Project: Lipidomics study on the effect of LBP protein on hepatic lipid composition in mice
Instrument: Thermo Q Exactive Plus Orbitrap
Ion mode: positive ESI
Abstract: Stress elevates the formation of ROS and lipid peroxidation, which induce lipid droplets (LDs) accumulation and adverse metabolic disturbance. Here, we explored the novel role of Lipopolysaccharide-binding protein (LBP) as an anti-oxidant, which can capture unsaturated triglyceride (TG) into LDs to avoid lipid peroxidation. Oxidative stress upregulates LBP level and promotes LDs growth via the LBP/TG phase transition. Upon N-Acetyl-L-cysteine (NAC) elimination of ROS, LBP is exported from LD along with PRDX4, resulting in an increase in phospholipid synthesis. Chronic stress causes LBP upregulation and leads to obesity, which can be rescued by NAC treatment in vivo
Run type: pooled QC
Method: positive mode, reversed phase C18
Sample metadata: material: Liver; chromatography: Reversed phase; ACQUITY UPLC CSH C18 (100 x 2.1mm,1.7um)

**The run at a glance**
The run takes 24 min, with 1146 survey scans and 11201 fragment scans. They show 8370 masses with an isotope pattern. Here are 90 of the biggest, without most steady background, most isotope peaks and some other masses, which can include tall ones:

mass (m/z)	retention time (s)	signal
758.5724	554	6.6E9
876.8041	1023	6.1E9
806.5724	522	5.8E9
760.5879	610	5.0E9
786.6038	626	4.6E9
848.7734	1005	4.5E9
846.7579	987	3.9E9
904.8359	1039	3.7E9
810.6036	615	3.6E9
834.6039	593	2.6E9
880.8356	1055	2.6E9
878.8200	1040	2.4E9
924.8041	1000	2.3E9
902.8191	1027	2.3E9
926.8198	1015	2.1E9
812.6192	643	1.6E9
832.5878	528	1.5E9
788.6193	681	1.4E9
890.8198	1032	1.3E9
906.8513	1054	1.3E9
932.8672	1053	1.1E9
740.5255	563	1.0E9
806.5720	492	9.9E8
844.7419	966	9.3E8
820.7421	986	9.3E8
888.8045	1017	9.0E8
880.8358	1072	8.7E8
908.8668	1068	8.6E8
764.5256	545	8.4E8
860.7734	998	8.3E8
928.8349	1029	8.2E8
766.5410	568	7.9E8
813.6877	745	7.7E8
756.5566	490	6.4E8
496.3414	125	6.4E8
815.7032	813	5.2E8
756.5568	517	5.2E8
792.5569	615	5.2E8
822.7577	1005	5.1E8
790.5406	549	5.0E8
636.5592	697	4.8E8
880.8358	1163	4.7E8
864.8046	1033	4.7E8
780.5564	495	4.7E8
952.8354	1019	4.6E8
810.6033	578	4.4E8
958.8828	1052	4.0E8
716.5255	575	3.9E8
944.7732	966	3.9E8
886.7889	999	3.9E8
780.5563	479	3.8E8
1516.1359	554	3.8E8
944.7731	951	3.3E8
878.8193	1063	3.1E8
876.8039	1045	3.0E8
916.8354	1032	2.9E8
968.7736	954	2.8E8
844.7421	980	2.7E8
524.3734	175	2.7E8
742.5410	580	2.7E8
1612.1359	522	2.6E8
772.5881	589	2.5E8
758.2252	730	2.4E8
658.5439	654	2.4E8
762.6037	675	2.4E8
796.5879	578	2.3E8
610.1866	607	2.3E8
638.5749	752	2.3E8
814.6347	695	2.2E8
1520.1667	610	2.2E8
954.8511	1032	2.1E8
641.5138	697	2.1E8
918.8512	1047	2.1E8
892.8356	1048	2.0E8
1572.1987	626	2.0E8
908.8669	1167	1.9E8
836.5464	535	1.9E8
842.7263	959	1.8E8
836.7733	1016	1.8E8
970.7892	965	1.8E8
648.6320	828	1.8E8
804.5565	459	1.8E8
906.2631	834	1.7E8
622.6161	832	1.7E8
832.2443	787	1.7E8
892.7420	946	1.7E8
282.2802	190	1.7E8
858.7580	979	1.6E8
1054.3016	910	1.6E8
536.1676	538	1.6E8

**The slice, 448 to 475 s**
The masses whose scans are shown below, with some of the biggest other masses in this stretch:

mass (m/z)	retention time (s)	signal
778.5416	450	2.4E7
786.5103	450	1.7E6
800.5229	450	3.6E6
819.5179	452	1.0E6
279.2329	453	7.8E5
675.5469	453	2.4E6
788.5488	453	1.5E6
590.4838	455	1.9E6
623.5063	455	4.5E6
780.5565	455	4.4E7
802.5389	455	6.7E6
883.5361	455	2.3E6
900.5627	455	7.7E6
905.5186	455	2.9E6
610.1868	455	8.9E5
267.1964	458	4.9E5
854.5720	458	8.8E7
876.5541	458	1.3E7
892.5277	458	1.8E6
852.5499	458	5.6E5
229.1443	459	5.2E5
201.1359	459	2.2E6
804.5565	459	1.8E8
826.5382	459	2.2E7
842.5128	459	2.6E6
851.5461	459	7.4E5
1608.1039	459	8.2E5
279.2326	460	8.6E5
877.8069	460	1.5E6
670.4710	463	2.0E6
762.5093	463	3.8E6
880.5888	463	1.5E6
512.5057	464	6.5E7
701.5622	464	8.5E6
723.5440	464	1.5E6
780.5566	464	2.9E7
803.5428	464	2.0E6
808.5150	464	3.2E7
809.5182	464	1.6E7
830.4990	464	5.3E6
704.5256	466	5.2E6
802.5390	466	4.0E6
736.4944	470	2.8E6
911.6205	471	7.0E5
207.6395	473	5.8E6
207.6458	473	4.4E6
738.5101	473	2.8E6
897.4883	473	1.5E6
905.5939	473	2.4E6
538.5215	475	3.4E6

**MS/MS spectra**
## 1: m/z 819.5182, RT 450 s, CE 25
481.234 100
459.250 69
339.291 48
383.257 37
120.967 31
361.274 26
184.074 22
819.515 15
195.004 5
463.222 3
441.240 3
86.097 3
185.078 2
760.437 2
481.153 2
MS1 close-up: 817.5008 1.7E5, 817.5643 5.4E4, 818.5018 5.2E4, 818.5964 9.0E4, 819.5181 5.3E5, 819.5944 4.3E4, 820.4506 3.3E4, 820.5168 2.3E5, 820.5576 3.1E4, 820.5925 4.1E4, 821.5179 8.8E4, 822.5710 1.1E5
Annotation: Likely formula C44H77O10P ([M+Na]+, ion C44H77NaO10P+).
Fragment ions: m/z 195.004 C3H9NaO6P+ | m/z 361.274 C21H38NaO3+ | m/z 459.250 C21H41NaO7P+ | m/z 481.234 C23H39NaO7P+ | m/z 819.515 precursor

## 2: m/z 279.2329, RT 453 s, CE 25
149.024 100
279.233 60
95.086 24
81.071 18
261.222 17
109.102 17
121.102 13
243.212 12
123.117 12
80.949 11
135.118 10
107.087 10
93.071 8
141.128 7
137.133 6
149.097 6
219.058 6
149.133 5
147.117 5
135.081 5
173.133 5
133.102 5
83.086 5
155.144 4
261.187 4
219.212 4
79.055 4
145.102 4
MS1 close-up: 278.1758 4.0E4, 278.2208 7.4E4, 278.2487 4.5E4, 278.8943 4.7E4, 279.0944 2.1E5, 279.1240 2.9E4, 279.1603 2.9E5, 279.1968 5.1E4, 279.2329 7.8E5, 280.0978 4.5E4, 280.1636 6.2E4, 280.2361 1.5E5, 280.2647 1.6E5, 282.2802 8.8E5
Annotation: Composition C18H31O2+; not identified further. Class: Fatty Acyls.
Fragment ions: m/z 81.071 C6H9+ | m/z 83.086 C6H11+ | m/z 93.071 C7H9+ | m/z 95.086 C7H11+ | m/z 107.087 C8H11+ | m/z 109.102 C8H13+ | m/z 121.102 C9H13+ | m/z 123.117 C9H15+ | m/z 133.102 C10H13+ | m/z 135.081 C9H11O+ | m/z 135.118 C10H15+ | m/z 137.133 C10H17+ | m/z 141.128 C9H17O+ | m/z 147.117 C11H15+ | m/z 149.097 C10H13O+ | m/z 149.133 C11H17+ | m/z 155.144 C10H19O+ | m/z 219.212 C16H27+ (loss of C2H4O2) | m/z 243.212 C18H27+ (loss of 2 H2O) | m/z 261.222 C18H29O+ (loss of H2O) | m/z 279.233 precursor

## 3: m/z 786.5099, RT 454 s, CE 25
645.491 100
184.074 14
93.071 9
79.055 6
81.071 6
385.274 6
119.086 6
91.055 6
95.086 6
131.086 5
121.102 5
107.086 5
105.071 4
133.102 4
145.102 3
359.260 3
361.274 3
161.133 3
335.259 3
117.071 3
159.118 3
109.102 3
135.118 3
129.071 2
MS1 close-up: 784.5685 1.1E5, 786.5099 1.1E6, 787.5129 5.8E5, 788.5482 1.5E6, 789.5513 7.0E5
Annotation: Composition C45H73NO8P+; not identified further.

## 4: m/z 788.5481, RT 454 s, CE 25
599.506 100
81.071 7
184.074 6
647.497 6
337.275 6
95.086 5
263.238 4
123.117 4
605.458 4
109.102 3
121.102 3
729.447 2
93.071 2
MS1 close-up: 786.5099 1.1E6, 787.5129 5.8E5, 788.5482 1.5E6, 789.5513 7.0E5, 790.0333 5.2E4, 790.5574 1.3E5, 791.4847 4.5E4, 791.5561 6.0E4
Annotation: phosphatidylglycerol (or its isomer BMP); PG 36:4; C42H75O10P; [M+NH4]+.
Fragment ions: m/z 81.071 C6H9+ | m/z 95.086 C7H11+ | m/z 337.275 C21H37O3+ | m/z 599.506 C39H67O4+

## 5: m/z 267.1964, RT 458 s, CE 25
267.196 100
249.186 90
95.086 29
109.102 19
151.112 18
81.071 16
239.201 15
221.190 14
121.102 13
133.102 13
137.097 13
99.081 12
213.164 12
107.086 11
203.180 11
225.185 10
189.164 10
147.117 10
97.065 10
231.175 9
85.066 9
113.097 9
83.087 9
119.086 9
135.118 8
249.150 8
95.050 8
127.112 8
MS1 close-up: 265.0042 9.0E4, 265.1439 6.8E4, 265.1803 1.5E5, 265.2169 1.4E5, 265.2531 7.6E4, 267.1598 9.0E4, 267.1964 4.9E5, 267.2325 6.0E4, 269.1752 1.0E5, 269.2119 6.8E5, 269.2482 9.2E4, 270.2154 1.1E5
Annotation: Composition C16H27O3+; not identified further.
Fragment ions: m/z 81.071 C6H9+ | m/z 83.087 C6H11+ | m/z 85.066 C5H9O+ | m/z 95.050 C6H7O+ | m/z 95.086 C7H11+ | m/z 97.065 C6H9O+ | m/z 99.081 C6H11O+ | m/z 107.086 C8H11+ | m/z 109.102 C8H13+ | m/z 113.097 C7H13O+ | m/z 119.086 C9H11+ | m/z 121.102 C9H13+ | m/z 127.112 C8H15O+ | m/z 133.102 C10H13+ | m/z 135.118 C10H15+ | m/z 137.097 C9H13O+ | m/z 147.117 C11H15+ | m/z 151.112 C10H15O+ | m/z 189.164 C14H21+ (loss of C2H6O3) | m/z 267.196 precursor

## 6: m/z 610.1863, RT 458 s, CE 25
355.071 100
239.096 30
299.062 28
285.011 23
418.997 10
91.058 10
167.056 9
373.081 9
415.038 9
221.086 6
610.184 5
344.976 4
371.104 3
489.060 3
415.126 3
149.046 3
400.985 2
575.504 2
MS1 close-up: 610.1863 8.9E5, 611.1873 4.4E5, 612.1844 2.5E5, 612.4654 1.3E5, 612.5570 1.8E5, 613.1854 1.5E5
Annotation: Likely siloxane background ion.

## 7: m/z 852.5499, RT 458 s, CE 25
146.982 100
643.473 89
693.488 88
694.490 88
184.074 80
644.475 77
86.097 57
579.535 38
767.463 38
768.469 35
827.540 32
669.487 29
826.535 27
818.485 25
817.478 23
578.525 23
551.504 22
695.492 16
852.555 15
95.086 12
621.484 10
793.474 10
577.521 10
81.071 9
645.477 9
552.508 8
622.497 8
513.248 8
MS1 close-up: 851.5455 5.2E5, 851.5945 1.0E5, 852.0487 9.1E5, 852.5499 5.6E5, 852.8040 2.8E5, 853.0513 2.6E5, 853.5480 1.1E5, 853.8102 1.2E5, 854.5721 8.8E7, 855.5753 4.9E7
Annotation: By mass alone: 95.086 C7H11+, 86.097 C5H12N+, 81.071 C6H9+.

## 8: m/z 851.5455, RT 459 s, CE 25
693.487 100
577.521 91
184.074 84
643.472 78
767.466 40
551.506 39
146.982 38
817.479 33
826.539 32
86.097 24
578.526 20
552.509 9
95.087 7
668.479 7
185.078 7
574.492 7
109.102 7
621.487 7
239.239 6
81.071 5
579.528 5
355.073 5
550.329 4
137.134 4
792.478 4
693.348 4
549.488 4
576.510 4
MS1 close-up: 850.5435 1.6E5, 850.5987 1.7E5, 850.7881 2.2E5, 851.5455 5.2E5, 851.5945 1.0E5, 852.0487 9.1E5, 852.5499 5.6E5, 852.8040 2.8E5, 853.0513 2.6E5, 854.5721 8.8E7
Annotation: By mass alone: 109.102 C8H13+, 95.087 C7H11+, 86.097 C5H12N+, 81.071 C6H9+.

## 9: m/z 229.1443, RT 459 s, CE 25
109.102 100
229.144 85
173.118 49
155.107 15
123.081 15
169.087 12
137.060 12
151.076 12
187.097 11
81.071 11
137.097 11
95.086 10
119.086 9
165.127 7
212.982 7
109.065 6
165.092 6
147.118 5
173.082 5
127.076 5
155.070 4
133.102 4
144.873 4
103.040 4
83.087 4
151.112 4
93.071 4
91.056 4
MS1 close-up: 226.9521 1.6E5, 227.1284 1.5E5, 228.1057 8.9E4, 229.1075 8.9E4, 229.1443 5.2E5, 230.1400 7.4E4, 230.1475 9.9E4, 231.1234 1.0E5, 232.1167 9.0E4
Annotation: Mass differences fit C3H6 to 187.097. Tentative formulas, best first: C12H21O4+, score 0.80. The first would be C12H20O4 as [M+H]+. If C12H21O4+: assigned ions: 187.097 C9H15O4+, 173.118 C9H17O3+, 173.082 C8H13O4+, 169.087 C9H13O3+, 165.092 C10H13O2+, 155.107 C9H15O2+, 151.076 C9H11O2+, 147.118 C11H15+, 137.097 C9H13O+, 133.102 C10H13+, 127.076 C7H11O2+, 123.081 C8H11O+, 119.086 C9H11+, 109.102 C8H13+, 109.065 C7H9O+, 103.040 C4H7O3+, 95.086 C7H11+, 83.087 C6H11+, 81.071 C6H9+.

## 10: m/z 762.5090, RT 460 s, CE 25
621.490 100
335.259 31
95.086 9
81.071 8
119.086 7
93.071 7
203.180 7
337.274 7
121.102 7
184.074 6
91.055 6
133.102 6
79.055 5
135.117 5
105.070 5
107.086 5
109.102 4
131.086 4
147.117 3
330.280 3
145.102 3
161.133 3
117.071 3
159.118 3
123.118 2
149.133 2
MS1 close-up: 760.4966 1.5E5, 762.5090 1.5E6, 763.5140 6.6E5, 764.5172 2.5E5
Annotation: Composition C43H73NO8P+; not identified further.

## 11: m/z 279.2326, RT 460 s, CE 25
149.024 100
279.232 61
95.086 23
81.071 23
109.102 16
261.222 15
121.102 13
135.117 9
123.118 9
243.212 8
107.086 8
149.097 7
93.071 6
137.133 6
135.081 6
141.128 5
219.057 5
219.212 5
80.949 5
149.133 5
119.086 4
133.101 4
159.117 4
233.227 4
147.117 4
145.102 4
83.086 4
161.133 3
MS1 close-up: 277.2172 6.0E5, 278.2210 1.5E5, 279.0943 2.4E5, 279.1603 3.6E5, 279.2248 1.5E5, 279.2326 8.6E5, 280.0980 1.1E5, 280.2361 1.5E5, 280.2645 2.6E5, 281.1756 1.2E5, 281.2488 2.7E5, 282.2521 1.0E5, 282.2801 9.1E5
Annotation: Composition C18H31O2+; not identified further.

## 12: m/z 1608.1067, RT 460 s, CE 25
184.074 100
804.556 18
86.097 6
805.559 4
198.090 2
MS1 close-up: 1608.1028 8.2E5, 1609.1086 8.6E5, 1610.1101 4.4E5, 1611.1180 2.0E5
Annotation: Likely the lipid PC 38:7 (C46H78NO8P, [2M+H]+). This ion alone may not settle the call.
Fragment ions: m/z 86.097 C5H12N+ | m/z 184.074 C5H15NO4P+

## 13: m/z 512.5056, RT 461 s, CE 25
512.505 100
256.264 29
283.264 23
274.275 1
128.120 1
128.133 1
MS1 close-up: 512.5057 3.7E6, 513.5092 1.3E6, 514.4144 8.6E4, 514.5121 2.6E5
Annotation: Best ion formula, uncertain: C32H66NO3+. A better scan would help confirm this.

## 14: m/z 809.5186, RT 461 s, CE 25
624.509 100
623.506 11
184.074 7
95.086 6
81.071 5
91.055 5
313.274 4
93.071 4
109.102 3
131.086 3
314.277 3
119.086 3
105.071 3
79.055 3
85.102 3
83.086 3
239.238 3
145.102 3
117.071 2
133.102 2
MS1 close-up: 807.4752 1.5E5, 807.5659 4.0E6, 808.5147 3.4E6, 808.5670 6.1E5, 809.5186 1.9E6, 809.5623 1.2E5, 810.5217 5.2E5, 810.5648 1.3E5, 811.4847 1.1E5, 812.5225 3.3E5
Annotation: Composition C44H75NO10P+; not identified further. The selected precursor is its M+1 isotope peak.

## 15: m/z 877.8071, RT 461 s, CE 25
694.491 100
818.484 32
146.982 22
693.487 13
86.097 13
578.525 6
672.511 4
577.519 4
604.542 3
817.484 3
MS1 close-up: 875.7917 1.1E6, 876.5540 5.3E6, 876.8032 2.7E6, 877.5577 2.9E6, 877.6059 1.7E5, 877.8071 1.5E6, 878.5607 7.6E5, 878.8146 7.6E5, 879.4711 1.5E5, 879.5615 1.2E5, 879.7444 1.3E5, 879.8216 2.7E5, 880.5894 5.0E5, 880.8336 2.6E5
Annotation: Composition C55H106NO6+; not identified further. The selected precursor is its M+1 isotope peak. The spectrum may be mixed.

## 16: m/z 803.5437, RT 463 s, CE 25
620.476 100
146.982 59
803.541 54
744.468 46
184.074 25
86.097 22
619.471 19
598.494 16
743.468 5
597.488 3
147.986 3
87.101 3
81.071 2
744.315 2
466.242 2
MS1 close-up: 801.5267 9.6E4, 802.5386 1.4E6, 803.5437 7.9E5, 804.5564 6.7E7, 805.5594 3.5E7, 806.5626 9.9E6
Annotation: [M+Na]+ of PC 36:5, C44H78NO8P. The selected precursor is its M+1 isotope peak.

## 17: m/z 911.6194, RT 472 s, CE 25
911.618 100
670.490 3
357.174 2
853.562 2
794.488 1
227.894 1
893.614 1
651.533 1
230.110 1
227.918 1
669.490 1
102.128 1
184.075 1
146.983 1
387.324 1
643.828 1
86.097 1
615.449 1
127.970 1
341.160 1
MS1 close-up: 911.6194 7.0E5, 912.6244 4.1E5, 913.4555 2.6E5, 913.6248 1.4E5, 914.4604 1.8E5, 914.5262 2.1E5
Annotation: Mass differences fit H2O to 893.614. By mass alone: 102.128 C6H16N+, 86.097 C5H12N+.

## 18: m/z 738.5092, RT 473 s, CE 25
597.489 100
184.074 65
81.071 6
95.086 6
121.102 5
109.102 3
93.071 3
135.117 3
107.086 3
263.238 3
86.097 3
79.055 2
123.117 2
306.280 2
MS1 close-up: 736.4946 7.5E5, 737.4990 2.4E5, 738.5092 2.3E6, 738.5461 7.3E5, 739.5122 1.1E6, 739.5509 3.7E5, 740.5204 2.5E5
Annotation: Composition C41H73NO8P+; not identified further.

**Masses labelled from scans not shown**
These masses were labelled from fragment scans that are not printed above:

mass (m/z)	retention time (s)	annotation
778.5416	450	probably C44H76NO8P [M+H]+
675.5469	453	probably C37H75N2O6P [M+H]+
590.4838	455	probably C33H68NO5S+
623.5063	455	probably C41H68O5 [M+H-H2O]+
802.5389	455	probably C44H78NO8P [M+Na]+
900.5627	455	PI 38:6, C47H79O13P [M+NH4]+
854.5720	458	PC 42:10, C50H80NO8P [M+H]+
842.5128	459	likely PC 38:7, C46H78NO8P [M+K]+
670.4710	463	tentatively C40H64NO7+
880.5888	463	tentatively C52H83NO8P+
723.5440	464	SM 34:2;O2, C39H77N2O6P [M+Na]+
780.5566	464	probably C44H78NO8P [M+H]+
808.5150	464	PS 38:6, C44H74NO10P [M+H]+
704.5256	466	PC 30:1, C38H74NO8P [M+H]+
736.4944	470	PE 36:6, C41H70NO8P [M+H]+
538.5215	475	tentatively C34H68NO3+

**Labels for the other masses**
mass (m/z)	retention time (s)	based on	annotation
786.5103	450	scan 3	probably C45H73NO8P+
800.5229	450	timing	probably [M+Na]+ of the molecule that gives 778.5416 (C44H76NO8P)
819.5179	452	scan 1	probably C44H77O10P [M+Na]+
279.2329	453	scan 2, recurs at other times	C18H31O2+ (perhaps background, or a peak's tail)
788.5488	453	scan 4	PG 36:4 or its isomer BMP, C42H75O10P [M+NH4]+
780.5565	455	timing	probably [M+H]+ of the molecule that gives 802.5389 (C44H78NO8P)
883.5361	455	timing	probably [M+H]+ of the molecule that gives 900.5627 (PI 38:6)
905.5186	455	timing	probably [M+Na]+ of the molecule that gives 900.5627 (PI 38:6)
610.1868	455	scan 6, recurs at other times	probably a siloxane background ion (perhaps background, or a peak's tail)
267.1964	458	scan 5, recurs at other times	C16H27O3+ (perhaps background, or a peak's tail)
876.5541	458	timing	probably [M+Na]+ of the molecule that gives 854.5720 (PC 42:10)
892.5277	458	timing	probably [M+K]+ of the molecule that gives 854.5720 (PC 42:10)
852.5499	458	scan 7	unassigned
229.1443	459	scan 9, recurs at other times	unassigned (perhaps background, or a peak's tail)
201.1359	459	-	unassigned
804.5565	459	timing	probably [M+H]+ of the molecule that gives 842.5128 (likely PC 38:7)
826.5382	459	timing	probably [M+Na]+ of the molecule that gives 842.5128 (likely PC 38:7)
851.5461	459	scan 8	unassigned
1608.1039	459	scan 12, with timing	probably [2M+H]+ of the molecule that gives 842.5128 (likely PC 38:7)
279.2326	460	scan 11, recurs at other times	probably C18H31O2+ (perhaps background, or a peak's tail)
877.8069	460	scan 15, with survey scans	probably an isotope peak of 876.8028
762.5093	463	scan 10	probably C43H73NO8P+
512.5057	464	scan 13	tentatively C32H66NO3+
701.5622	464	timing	probably [M+H]+ of the molecule that gives 723.5440 (SM 34:2;O2)
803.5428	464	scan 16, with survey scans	probably an isotope peak of 802.5390
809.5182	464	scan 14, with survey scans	probably an isotope peak of 808.5150
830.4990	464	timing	probably [M+Na]+ of the molecule that gives 808.5150 (PS 38:6)
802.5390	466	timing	probably [M+Na]+ of the molecule that gives 780.5566 (C44H78NO8P)
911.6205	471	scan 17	unassigned
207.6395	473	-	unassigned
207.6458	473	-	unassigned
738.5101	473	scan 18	probably C41H73NO8P+
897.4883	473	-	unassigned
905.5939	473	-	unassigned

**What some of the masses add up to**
- At 450 s, 2 masses probably come from one molecule, C44H76NO8P: 778.5416 [M+H]+ and 800.5229 [M+Na]+.
- At 455 s, 3 masses probably come from one molecule, PI 38:6 (C47H79O13P): 900.5627 [M+NH4]+, 883.5361 [M+H]+ and 905.5186 [M+Na]+.
- At 455 s, 2 masses probably come from one molecule, C44H78NO8P: 802.5389 [M+Na]+ and 780.5565 [M+H]+.
- At 458 s, 3 masses probably come from one molecule, PC 42:10 (C50H80NO8P): 854.5720 [M+H]+, 876.5541 [M+Na]+ and 892.5277 [M+K]+.
- At 459 s, 4 masses probably come from one molecule, likely PC 38:7 (C46H78NO8P): 842.5128 [M+K]+, 804.5565 [M+H]+, 826.5382 [M+Na]+ and 1608.1039 [2M+H]+.
- At 464 s, 2 masses probably come from one molecule, PS 38:6 (C44H74NO10P): 808.5150 [M+H]+ and 830.4990 [M+Na]+.
- At 464 s, 2 masses probably come from one molecule, SM 34:2;O2 (C39H77N2O6P): 723.5440 [M+Na]+ and 701.5622 [M+H]+.
- At 464 s, 2 masses probably come from one molecule, C44H78NO8P: 780.5566 [M+H]+ and 802.5390 [M+Na]+.